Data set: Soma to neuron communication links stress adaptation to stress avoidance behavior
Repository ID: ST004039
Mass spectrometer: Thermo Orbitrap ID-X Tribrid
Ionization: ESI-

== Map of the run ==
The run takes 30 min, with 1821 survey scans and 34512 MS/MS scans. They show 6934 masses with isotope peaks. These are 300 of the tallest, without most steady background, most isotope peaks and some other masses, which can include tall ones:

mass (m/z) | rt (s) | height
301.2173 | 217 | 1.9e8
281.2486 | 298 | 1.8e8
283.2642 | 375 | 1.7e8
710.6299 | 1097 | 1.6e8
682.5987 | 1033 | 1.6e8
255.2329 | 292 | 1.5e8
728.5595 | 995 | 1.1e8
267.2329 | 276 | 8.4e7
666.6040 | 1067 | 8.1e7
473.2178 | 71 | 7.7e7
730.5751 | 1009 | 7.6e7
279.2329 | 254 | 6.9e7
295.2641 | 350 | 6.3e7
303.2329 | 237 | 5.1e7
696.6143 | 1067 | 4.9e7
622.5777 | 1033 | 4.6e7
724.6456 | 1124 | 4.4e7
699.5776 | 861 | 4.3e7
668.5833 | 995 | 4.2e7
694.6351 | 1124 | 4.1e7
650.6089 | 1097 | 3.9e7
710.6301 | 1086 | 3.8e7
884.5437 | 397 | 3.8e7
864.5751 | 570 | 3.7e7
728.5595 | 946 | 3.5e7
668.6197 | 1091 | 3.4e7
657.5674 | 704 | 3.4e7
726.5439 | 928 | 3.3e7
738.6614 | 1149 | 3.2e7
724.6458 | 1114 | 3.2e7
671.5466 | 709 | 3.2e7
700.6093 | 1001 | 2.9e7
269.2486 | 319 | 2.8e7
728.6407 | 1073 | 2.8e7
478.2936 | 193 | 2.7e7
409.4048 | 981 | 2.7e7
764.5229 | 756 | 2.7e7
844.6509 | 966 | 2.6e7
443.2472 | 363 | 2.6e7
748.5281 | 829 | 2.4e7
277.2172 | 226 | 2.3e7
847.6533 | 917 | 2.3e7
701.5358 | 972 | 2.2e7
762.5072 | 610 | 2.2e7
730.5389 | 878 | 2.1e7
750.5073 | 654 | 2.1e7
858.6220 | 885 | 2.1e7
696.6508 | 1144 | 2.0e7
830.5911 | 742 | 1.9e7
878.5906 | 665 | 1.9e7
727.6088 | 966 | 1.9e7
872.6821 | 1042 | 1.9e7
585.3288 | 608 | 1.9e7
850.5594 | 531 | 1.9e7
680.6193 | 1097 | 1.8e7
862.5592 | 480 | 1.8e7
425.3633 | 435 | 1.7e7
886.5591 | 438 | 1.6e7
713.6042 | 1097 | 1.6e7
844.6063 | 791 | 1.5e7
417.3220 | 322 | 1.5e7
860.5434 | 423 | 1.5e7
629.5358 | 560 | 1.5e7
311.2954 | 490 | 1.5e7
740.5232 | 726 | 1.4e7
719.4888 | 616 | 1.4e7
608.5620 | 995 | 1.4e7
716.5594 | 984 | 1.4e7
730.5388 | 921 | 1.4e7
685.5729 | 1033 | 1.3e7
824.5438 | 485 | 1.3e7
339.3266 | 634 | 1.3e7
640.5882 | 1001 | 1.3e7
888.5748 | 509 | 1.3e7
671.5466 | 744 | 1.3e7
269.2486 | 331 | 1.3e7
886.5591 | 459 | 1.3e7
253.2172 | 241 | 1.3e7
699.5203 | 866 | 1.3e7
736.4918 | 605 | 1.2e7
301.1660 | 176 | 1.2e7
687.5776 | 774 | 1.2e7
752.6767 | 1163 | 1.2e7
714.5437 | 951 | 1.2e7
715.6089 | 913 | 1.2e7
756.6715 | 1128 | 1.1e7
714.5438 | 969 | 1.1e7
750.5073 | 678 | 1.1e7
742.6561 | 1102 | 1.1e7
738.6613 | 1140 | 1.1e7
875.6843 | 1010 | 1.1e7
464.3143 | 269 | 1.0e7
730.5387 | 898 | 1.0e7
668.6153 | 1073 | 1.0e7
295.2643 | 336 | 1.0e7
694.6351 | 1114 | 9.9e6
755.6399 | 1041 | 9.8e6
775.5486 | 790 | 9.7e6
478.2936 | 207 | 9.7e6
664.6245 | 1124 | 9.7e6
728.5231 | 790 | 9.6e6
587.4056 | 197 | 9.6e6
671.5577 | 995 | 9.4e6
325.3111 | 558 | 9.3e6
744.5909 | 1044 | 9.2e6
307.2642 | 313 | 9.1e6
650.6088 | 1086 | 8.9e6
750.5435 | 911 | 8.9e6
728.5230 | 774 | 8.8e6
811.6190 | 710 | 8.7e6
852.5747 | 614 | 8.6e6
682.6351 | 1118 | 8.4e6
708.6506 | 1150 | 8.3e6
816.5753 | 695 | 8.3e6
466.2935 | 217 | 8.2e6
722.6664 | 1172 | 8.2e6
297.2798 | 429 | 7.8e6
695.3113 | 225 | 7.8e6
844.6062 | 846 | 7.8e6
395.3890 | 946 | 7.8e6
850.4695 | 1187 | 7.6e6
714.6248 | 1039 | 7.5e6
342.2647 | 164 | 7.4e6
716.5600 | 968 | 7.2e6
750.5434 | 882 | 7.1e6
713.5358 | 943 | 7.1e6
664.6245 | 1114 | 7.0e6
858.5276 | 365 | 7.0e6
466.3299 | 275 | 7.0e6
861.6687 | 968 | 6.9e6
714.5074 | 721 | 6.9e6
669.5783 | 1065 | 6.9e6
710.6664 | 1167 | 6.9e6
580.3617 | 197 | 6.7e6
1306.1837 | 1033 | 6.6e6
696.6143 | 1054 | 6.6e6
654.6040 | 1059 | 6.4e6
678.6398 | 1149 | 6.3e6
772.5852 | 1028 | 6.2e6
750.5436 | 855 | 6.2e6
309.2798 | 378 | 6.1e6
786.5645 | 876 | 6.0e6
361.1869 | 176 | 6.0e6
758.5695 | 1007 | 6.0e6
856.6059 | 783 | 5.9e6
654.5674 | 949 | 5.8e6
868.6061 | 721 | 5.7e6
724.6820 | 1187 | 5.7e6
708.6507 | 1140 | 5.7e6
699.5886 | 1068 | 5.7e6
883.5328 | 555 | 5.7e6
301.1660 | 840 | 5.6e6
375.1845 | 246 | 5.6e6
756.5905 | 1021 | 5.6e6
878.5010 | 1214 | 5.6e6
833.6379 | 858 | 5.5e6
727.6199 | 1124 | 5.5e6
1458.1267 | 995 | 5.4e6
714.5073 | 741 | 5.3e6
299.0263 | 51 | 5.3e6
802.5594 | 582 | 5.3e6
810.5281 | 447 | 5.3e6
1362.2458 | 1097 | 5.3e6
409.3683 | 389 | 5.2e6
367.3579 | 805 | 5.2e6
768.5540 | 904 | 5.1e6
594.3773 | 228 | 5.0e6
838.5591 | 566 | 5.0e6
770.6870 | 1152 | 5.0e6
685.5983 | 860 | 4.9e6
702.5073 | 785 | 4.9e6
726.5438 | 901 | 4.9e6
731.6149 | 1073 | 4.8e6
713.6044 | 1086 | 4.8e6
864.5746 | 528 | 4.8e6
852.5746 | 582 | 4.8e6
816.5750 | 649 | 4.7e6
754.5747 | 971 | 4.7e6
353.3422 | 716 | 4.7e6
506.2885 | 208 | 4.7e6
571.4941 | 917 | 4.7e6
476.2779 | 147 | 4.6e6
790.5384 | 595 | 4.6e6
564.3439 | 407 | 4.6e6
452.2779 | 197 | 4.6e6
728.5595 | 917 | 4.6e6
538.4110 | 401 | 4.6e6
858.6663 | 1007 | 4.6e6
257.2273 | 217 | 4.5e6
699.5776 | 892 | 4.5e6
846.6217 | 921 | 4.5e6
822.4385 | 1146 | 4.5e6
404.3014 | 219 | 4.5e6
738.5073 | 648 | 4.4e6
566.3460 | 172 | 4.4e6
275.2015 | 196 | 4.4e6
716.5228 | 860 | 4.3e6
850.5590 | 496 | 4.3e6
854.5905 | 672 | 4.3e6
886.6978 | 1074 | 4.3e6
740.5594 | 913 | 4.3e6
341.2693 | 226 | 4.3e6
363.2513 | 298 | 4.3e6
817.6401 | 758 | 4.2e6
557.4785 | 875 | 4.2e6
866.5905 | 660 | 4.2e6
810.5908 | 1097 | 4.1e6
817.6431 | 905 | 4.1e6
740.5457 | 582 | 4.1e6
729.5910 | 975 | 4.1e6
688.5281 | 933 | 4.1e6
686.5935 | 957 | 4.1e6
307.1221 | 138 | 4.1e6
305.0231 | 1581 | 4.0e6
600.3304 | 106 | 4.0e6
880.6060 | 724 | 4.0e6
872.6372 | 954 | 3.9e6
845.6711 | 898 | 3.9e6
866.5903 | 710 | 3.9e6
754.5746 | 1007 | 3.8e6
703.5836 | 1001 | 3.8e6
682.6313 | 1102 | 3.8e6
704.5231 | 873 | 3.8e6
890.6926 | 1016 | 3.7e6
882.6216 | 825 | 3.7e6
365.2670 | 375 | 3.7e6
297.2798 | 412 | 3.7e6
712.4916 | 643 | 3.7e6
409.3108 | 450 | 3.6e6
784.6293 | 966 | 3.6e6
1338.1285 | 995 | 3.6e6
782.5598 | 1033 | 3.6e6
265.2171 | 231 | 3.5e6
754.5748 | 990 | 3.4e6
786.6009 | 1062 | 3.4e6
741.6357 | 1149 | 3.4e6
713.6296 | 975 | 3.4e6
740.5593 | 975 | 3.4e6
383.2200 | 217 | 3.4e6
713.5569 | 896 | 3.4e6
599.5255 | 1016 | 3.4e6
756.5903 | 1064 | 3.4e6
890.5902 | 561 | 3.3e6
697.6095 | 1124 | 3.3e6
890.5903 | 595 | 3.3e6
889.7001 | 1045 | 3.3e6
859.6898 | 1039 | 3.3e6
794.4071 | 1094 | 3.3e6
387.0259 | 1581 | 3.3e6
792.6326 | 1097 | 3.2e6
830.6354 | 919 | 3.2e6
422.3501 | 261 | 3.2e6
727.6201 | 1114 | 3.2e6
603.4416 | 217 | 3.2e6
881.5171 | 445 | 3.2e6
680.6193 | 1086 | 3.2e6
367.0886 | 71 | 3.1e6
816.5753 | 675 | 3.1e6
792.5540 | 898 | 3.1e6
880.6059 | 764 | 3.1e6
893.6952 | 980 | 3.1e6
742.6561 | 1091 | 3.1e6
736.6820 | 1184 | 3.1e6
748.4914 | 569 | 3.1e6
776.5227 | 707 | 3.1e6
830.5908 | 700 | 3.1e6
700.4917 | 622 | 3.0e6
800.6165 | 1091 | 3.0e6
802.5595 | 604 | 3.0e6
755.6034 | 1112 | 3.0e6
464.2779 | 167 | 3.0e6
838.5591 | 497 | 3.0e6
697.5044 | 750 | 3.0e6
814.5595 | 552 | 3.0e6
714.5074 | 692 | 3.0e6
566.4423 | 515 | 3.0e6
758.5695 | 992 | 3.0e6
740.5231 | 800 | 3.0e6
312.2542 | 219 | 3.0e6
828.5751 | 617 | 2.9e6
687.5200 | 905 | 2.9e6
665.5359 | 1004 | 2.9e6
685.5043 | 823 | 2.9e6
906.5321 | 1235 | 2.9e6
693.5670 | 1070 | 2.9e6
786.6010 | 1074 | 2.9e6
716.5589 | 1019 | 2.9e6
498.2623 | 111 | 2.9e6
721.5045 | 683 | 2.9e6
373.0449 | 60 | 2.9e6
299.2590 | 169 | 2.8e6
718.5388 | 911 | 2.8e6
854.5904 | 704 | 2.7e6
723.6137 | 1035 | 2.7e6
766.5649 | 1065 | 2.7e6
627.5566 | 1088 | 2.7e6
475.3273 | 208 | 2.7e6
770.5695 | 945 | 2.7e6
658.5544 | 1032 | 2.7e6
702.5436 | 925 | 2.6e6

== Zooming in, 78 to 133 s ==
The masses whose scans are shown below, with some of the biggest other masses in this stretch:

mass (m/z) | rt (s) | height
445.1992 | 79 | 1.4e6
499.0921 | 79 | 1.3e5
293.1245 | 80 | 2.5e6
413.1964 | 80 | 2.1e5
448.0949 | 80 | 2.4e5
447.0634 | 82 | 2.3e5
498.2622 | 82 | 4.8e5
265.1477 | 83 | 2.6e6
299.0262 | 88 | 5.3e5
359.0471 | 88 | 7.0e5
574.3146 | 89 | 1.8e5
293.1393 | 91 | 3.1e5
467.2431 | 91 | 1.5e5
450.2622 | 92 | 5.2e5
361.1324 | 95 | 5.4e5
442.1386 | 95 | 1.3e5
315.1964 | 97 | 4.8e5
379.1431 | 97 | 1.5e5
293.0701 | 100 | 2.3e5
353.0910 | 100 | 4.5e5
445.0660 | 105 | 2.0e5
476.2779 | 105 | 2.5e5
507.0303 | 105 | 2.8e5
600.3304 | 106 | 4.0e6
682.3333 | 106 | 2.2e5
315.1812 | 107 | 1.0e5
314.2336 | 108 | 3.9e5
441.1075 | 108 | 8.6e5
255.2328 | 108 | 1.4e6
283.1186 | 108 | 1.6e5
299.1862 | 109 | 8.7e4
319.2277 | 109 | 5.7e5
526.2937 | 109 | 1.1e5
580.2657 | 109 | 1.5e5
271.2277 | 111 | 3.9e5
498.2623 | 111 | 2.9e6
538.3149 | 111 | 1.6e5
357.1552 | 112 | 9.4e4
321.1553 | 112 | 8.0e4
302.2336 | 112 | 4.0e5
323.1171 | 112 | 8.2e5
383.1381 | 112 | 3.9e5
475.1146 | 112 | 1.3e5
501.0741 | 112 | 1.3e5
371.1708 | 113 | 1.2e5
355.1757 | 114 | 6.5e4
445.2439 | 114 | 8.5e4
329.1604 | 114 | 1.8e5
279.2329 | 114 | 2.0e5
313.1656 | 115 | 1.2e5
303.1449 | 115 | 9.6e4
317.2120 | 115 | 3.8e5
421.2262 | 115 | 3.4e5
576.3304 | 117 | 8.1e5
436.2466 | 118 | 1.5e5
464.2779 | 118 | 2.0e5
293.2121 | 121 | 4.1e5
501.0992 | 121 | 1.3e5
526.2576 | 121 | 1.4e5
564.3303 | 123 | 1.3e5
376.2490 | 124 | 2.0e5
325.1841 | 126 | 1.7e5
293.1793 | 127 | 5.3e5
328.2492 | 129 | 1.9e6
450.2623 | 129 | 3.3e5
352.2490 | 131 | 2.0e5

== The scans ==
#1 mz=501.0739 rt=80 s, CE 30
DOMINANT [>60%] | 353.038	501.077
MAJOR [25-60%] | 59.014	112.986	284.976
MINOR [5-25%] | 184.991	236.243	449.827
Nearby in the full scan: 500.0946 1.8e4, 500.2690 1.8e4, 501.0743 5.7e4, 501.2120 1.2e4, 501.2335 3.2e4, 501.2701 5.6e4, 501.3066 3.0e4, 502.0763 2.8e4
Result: Likely metal adduct ion. (p = 0.55) The spectrum may be mixed.

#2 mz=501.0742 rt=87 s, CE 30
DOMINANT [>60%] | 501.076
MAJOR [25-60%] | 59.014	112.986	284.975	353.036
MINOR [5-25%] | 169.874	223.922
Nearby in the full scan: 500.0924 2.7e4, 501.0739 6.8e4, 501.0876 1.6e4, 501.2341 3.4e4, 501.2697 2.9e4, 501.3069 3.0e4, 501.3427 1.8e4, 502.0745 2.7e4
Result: Likely metal adduct ion. (p = 0.55) The spectrum may be mixed.

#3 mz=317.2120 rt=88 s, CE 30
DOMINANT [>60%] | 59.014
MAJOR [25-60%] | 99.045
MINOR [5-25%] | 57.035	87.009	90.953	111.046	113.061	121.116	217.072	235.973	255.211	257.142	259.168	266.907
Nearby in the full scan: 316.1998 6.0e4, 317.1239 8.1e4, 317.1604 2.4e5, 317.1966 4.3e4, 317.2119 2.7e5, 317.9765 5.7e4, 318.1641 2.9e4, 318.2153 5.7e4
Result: Ion formula probably C20H29O3-. (p = 0.85) The spectrum may be mixed.
Peak formulas, by exact mass: m/z 113.061 C6H9O2-; m/z 111.046 C6H7O2-; m/z 99.045 C5H7O2-; m/z 87.009 C3H3O3-; m/z 59.014 C2H3O2-; m/z 57.035 C3H5O-

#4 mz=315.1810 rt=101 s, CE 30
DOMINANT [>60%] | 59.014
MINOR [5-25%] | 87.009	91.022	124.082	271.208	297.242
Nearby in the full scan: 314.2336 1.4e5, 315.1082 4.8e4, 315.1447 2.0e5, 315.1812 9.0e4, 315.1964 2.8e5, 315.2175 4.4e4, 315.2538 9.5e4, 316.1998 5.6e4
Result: Ion formula C16H27O6-; adduct and structure open. This scan alone may not settle the call. (p = 0.96) The spectrum may be mixed.
Peak formulas, by exact mass: m/z 87.009 C3H3O3-; m/z 59.014 C2H3O2-

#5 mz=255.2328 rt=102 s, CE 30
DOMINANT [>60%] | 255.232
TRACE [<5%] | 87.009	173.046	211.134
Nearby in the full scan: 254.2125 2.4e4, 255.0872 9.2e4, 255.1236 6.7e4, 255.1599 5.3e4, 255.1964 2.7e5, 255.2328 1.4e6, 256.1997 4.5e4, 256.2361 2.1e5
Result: Ion formula probably C16H31O2-.

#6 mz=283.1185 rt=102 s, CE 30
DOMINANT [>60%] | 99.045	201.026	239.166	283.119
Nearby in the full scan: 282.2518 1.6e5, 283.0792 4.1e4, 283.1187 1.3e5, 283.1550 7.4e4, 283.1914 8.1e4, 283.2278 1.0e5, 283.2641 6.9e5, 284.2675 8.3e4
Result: Ion formula C14H19O6-; adduct and structure open. This scan alone may not settle the call. The spectrum may be mixed.

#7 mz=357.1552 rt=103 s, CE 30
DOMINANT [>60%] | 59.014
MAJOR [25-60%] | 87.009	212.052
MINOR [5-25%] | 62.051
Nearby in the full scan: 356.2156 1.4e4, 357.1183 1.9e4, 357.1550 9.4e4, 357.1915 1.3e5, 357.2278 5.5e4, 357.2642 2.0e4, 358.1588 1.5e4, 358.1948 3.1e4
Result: Ion formula probably C17H25O8-. (p = 0.85) The spectrum may be mixed.
Peak formulas, by exact mass: m/z 87.009 C3H3O3-; m/z 59.014 C2H3O2-

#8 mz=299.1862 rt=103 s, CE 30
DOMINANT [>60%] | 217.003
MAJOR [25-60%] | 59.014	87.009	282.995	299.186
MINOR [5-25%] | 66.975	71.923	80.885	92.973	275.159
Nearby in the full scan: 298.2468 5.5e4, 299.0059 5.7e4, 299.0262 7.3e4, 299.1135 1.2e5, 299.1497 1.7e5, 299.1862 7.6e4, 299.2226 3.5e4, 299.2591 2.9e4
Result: Ion formula probably C16H27O5-. This scan alone may not settle the call. The spectrum may be mixed.

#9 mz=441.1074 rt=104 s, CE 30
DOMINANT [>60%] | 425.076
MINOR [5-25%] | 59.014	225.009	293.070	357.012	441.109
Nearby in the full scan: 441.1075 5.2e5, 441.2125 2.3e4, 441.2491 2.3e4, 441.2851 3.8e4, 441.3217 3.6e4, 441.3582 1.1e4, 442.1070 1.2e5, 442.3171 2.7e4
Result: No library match. Candidate ion formulas, none certain: C16H25O12S- 0.18.

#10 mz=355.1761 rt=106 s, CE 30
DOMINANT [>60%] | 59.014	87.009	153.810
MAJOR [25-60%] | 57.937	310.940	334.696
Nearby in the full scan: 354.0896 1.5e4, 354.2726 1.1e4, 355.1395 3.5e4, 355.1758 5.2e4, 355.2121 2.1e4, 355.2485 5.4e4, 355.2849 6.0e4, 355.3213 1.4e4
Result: Ion formula probably C18H27O7-. This scan alone may not settle the call. The spectrum may be mixed.

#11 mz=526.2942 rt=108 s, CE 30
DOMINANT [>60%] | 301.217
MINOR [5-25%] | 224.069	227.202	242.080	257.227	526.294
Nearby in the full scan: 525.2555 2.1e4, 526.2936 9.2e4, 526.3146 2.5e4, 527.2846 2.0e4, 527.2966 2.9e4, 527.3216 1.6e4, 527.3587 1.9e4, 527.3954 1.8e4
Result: Ion formula C27H45NO7P-; adduct and structure open. (p = 0.99). Likely class: Glycerophospholipids.
Peak formulas, by exact mass: m/z 526.294 C27H45NO7P- (precursor); m/z 301.217 C20H29O2-; m/z 257.227 C19H29-; m/z 242.080 C7H17NO6P-; m/z 227.202 C14H27O2-; m/z 224.069 C7H15NO5P-

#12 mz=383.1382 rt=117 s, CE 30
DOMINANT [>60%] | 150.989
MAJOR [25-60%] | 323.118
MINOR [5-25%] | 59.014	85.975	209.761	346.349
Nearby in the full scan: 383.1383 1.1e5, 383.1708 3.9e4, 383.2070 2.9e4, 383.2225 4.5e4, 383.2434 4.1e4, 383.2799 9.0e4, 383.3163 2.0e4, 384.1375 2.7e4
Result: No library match. No confident formula. Losses from the precursor: C2H4O2 to 323.118. The spectrum may be mixed.

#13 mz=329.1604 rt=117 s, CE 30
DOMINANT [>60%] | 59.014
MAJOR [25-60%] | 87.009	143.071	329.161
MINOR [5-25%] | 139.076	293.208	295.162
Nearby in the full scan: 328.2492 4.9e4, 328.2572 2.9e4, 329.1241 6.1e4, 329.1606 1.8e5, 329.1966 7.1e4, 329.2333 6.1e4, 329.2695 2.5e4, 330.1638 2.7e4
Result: Ion formula probably C16H25O7-. This scan alone may not settle the call. (p = 0.87) The spectrum may be mixed.
Peak formulas, by exact mass: m/z 329.161 C16H25O7- (precursor); m/z 143.071 C7H11O3- (loss of C9H14O4); m/z 139.076 C8H11O2- (loss of C8H14O5); m/z 87.009 C3H3O3-; m/z 59.014 C2H3O2-

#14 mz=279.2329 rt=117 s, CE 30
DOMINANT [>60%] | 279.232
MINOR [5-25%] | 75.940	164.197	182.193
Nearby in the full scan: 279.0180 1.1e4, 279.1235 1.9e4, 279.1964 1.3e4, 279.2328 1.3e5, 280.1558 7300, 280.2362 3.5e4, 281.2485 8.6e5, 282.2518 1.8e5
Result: Ion formula probably C18H31O2-. Another ion of the same compound would help confirm this.

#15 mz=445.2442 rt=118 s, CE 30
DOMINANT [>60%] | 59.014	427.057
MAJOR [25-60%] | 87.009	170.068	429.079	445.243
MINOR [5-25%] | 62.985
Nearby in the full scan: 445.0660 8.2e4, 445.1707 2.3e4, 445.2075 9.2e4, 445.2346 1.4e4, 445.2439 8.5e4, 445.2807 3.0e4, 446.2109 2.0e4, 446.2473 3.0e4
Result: Ion formula probably C22H37O9-. This scan alone may not settle the call. The spectrum may be mixed.

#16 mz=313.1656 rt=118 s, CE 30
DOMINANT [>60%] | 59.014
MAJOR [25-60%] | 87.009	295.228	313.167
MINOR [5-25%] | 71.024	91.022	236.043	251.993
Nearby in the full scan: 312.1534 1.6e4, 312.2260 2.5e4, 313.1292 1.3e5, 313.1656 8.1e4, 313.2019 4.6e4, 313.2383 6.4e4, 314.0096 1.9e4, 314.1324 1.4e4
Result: Ion formula probably C16H25O6-. This scan alone may not settle the call. (p = 0.89) The spectrum may be mixed.
Peak formulas, by exact mass: m/z 313.167 C16H25O6- (precursor); m/z 87.009 C3H3O3-; m/z 59.014 C2H3O2-

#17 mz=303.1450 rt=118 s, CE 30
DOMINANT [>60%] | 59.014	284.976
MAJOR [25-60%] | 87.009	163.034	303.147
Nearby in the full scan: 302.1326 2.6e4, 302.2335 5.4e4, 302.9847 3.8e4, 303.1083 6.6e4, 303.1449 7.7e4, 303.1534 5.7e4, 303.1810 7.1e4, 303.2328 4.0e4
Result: Ion formula probably C14H23O7-. This scan alone may not settle the call. (p = 0.83) The spectrum may be mixed.
Peak formulas, by exact mass: m/z 303.147 C14H23O7- (precursor); m/z 87.009 C3H3O3-; m/z 59.014 C2H3O2-

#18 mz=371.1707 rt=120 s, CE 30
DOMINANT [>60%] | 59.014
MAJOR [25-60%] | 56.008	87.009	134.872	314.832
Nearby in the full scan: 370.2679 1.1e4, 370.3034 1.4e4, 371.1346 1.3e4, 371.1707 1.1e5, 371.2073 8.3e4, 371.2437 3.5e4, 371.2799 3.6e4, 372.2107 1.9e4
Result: Ion formula probably C18H27O8-. (p = 0.88) The spectrum may be mixed.
Peak formulas, by exact mass: m/z 87.009 C3H3O3-; m/z 59.014 C2H3O2-

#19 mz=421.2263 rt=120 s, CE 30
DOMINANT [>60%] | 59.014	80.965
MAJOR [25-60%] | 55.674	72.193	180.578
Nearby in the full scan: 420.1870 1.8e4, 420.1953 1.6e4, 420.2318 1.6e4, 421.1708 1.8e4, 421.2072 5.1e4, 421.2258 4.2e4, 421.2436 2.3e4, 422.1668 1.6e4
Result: Tentatively Docusate, CCCCC(CC)COC(=O)CC(C(=O)OCC(CC)CCCC)S(=O)(=O)O (C20H38O7S, [M-H]-). (p = 0.52) Likely class: Fatty Acyls. This scan alone may not settle the call. The spectrum may be mixed.
Peak formulas, by exact mass: m/z 80.965 HO3S-; m/z 59.014 C2H3O2-
Possible structures for C20H38O7S [M-H]- (probability): Docusate, CCCCC(CC)COC(=O)CC(C(=O)OCC(CC)CCCC)S(=O)(=O)O (52%); 1,4-dioctoxy-1,4-dioxobutane-2-sulfonic acid, CCCCCCCCOC(=O)CC(C(=O)OCCCCCCCC)S(=O)(=O)O (5%); none of these (43%)

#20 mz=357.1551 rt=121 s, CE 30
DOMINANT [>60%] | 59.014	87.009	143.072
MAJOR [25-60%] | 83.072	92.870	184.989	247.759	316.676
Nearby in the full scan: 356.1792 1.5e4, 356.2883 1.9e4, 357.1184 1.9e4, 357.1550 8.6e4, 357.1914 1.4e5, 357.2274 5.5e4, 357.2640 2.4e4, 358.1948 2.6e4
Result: Ion formula probably C17H25O8-. (p = 0.65) The spectrum may be mixed.
Peak formulas, by exact mass: m/z 143.072 C7H11O3-; m/z 87.009 C3H3O3-; m/z 59.014 C2H3O2-

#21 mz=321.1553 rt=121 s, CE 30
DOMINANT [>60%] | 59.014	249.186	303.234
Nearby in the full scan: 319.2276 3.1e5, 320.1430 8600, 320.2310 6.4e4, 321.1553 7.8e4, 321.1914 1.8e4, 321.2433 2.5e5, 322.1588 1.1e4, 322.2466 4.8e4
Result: Ion formula C14H25O8-; adduct and structure open. This scan alone may not settle the call. The spectrum may be mixed.

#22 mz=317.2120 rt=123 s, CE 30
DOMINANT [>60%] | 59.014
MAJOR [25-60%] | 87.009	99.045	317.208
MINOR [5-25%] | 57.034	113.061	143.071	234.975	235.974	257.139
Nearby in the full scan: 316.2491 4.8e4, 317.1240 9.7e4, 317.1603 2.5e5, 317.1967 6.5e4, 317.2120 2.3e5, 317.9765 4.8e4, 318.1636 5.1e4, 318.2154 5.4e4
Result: Ion formula probably C20H29O3-. (p = 0.85) The spectrum may be mixed.
Peak formulas, by exact mass: m/z 143.071 C7H11O3- (loss of C13H18); m/z 113.061 C6H9O2-; m/z 99.045 C5H7O2-; m/z 87.009 C3H3O3-; m/z 59.014 C2H3O2-; m/z 57.034 C3H5O-

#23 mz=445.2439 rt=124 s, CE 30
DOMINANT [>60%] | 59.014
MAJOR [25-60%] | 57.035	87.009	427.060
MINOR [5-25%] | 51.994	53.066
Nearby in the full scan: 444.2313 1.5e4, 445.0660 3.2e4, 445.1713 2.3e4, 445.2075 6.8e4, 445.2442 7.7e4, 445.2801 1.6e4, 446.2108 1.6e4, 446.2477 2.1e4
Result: Ion formula probably C22H37O9-. This scan alone may not settle the call. (p = 0.70) The spectrum may be mixed.
Peak formulas, by exact mass: m/z 87.009 C3H3O3-; m/z 59.014 C2H3O2-; m/z 57.035 C3H5O-

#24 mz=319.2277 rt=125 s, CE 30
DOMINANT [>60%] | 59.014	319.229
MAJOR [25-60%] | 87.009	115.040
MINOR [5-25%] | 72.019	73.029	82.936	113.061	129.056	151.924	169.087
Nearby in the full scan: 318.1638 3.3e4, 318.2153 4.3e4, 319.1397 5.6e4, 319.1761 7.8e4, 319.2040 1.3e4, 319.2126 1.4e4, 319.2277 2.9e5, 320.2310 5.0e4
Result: A weak lead: FA 20:4;O, C20H32O3, [M-H]-. (p = 0.66).
Peak formulas, by exact mass: m/z 319.229 C20H31O3- (precursor); m/z 169.087 C9H13O3- (loss of C11H18); m/z 129.056 C6H9O3- (loss of C14H22); m/z 115.040 C5H7O3-; m/z 113.061 C6H9O2-; m/z 87.009 C3H3O3-; m/z 73.029 C3H5O2-; m/z 59.014 C2H3O2-

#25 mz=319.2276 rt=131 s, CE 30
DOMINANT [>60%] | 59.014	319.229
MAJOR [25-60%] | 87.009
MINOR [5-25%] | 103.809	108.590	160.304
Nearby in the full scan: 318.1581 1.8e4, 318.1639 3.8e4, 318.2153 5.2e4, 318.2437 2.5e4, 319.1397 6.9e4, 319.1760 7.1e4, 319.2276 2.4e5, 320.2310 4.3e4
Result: Ion C20H31O3-, likely [M-H]- of C20H32O3; structure open. (p = 0.87).
Peak formulas, by exact mass: m/z 319.229 C20H31O3- (precursor); m/z 87.009 C3H3O3-; m/z 59.014 C2H3O2-

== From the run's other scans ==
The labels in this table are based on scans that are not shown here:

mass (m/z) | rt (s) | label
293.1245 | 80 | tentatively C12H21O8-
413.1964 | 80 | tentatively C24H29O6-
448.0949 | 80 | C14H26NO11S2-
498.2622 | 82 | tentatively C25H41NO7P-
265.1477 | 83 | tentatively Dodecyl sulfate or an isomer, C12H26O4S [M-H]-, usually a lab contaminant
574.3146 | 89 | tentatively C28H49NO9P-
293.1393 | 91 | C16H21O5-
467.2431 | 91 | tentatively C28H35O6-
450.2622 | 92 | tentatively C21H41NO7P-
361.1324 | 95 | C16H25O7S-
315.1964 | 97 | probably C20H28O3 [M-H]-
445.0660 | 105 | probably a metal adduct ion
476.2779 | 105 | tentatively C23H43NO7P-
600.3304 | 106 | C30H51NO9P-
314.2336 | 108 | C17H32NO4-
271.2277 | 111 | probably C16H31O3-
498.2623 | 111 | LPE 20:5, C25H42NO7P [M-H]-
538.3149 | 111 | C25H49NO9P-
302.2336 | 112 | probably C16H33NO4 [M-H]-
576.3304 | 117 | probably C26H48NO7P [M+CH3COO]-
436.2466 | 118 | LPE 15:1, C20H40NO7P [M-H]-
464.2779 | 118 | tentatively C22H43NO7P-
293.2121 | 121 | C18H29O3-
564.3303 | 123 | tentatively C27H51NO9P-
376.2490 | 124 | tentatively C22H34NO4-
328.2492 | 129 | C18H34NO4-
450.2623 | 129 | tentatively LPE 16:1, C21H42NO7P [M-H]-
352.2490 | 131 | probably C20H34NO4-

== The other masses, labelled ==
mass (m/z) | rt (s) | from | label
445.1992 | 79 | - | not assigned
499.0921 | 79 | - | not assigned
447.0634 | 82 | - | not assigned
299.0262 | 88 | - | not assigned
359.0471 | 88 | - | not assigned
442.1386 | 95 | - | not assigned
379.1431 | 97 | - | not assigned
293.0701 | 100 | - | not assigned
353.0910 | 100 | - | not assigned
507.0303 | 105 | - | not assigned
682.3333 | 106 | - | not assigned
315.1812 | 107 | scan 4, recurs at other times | probably C16H27O6- (the spectrum may be mixed) (perhaps background, or a peak's tail)
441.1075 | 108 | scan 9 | not assigned
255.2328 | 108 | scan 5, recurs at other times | tentatively C16H31O2- (perhaps background, or a peak's tail)
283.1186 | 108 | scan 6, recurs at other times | probably C14H19O6- (the spectrum may be mixed) (perhaps background, or a peak's tail)
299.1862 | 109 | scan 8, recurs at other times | tentatively C16H27O5- (the spectrum may be mixed) (perhaps background, or a peak's tail)
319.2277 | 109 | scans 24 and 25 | tentatively FA 20:4;O, C20H32O3 [M-H]-
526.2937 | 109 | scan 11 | C27H45NO7P-
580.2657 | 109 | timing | probably [M-H+CH3COONa]- of the molecule that gives 498.2623 (LPE 20:5)
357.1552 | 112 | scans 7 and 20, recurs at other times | tentatively C17H25O8- (the spectrum may be mixed) (perhaps background, or a peak's tail)
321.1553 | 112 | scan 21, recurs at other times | probably C14H25O8- (the spectrum may be mixed) (perhaps background, or a peak's tail)
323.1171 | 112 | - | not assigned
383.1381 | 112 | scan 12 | not assigned
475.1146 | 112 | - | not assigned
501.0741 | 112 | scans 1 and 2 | probably a metal adduct ion
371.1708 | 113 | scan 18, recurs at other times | tentatively C18H27O8- (the spectrum may be mixed) (perhaps background, or a peak's tail)
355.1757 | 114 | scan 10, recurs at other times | tentatively C18H27O7- (the spectrum may be mixed) (perhaps background, or a peak's tail)
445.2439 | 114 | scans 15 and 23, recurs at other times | tentatively C22H37O9- (the spectrum may be mixed) (perhaps background, or a peak's tail)
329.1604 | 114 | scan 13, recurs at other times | tentatively C16H25O7- (the spectrum may be mixed) (perhaps background, or a peak's tail)
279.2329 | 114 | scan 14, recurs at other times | tentatively C18H31O2- (perhaps background, or a peak's tail)
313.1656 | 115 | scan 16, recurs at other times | tentatively C16H25O6- (the spectrum may be mixed) (perhaps background, or a peak's tail)
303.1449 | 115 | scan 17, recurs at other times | tentatively C14H23O7- (the spectrum may be mixed) (perhaps background, or a peak's tail)
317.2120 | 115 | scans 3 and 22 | tentatively C20H29O3- (the spectrum may be mixed)
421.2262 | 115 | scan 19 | tentatively Docusate, C20H38O7S [M-H]- (the spectrum may be mixed), usually a lab contaminant
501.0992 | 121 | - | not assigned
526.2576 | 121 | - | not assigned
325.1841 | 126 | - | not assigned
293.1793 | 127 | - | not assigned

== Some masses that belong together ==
- At 111 s, 2 masses probably come from one molecule, LPE 20:5 (C25H42NO7P): 498.2623 [M-H]- and 580.2657 [M-H+CH3COONa]-.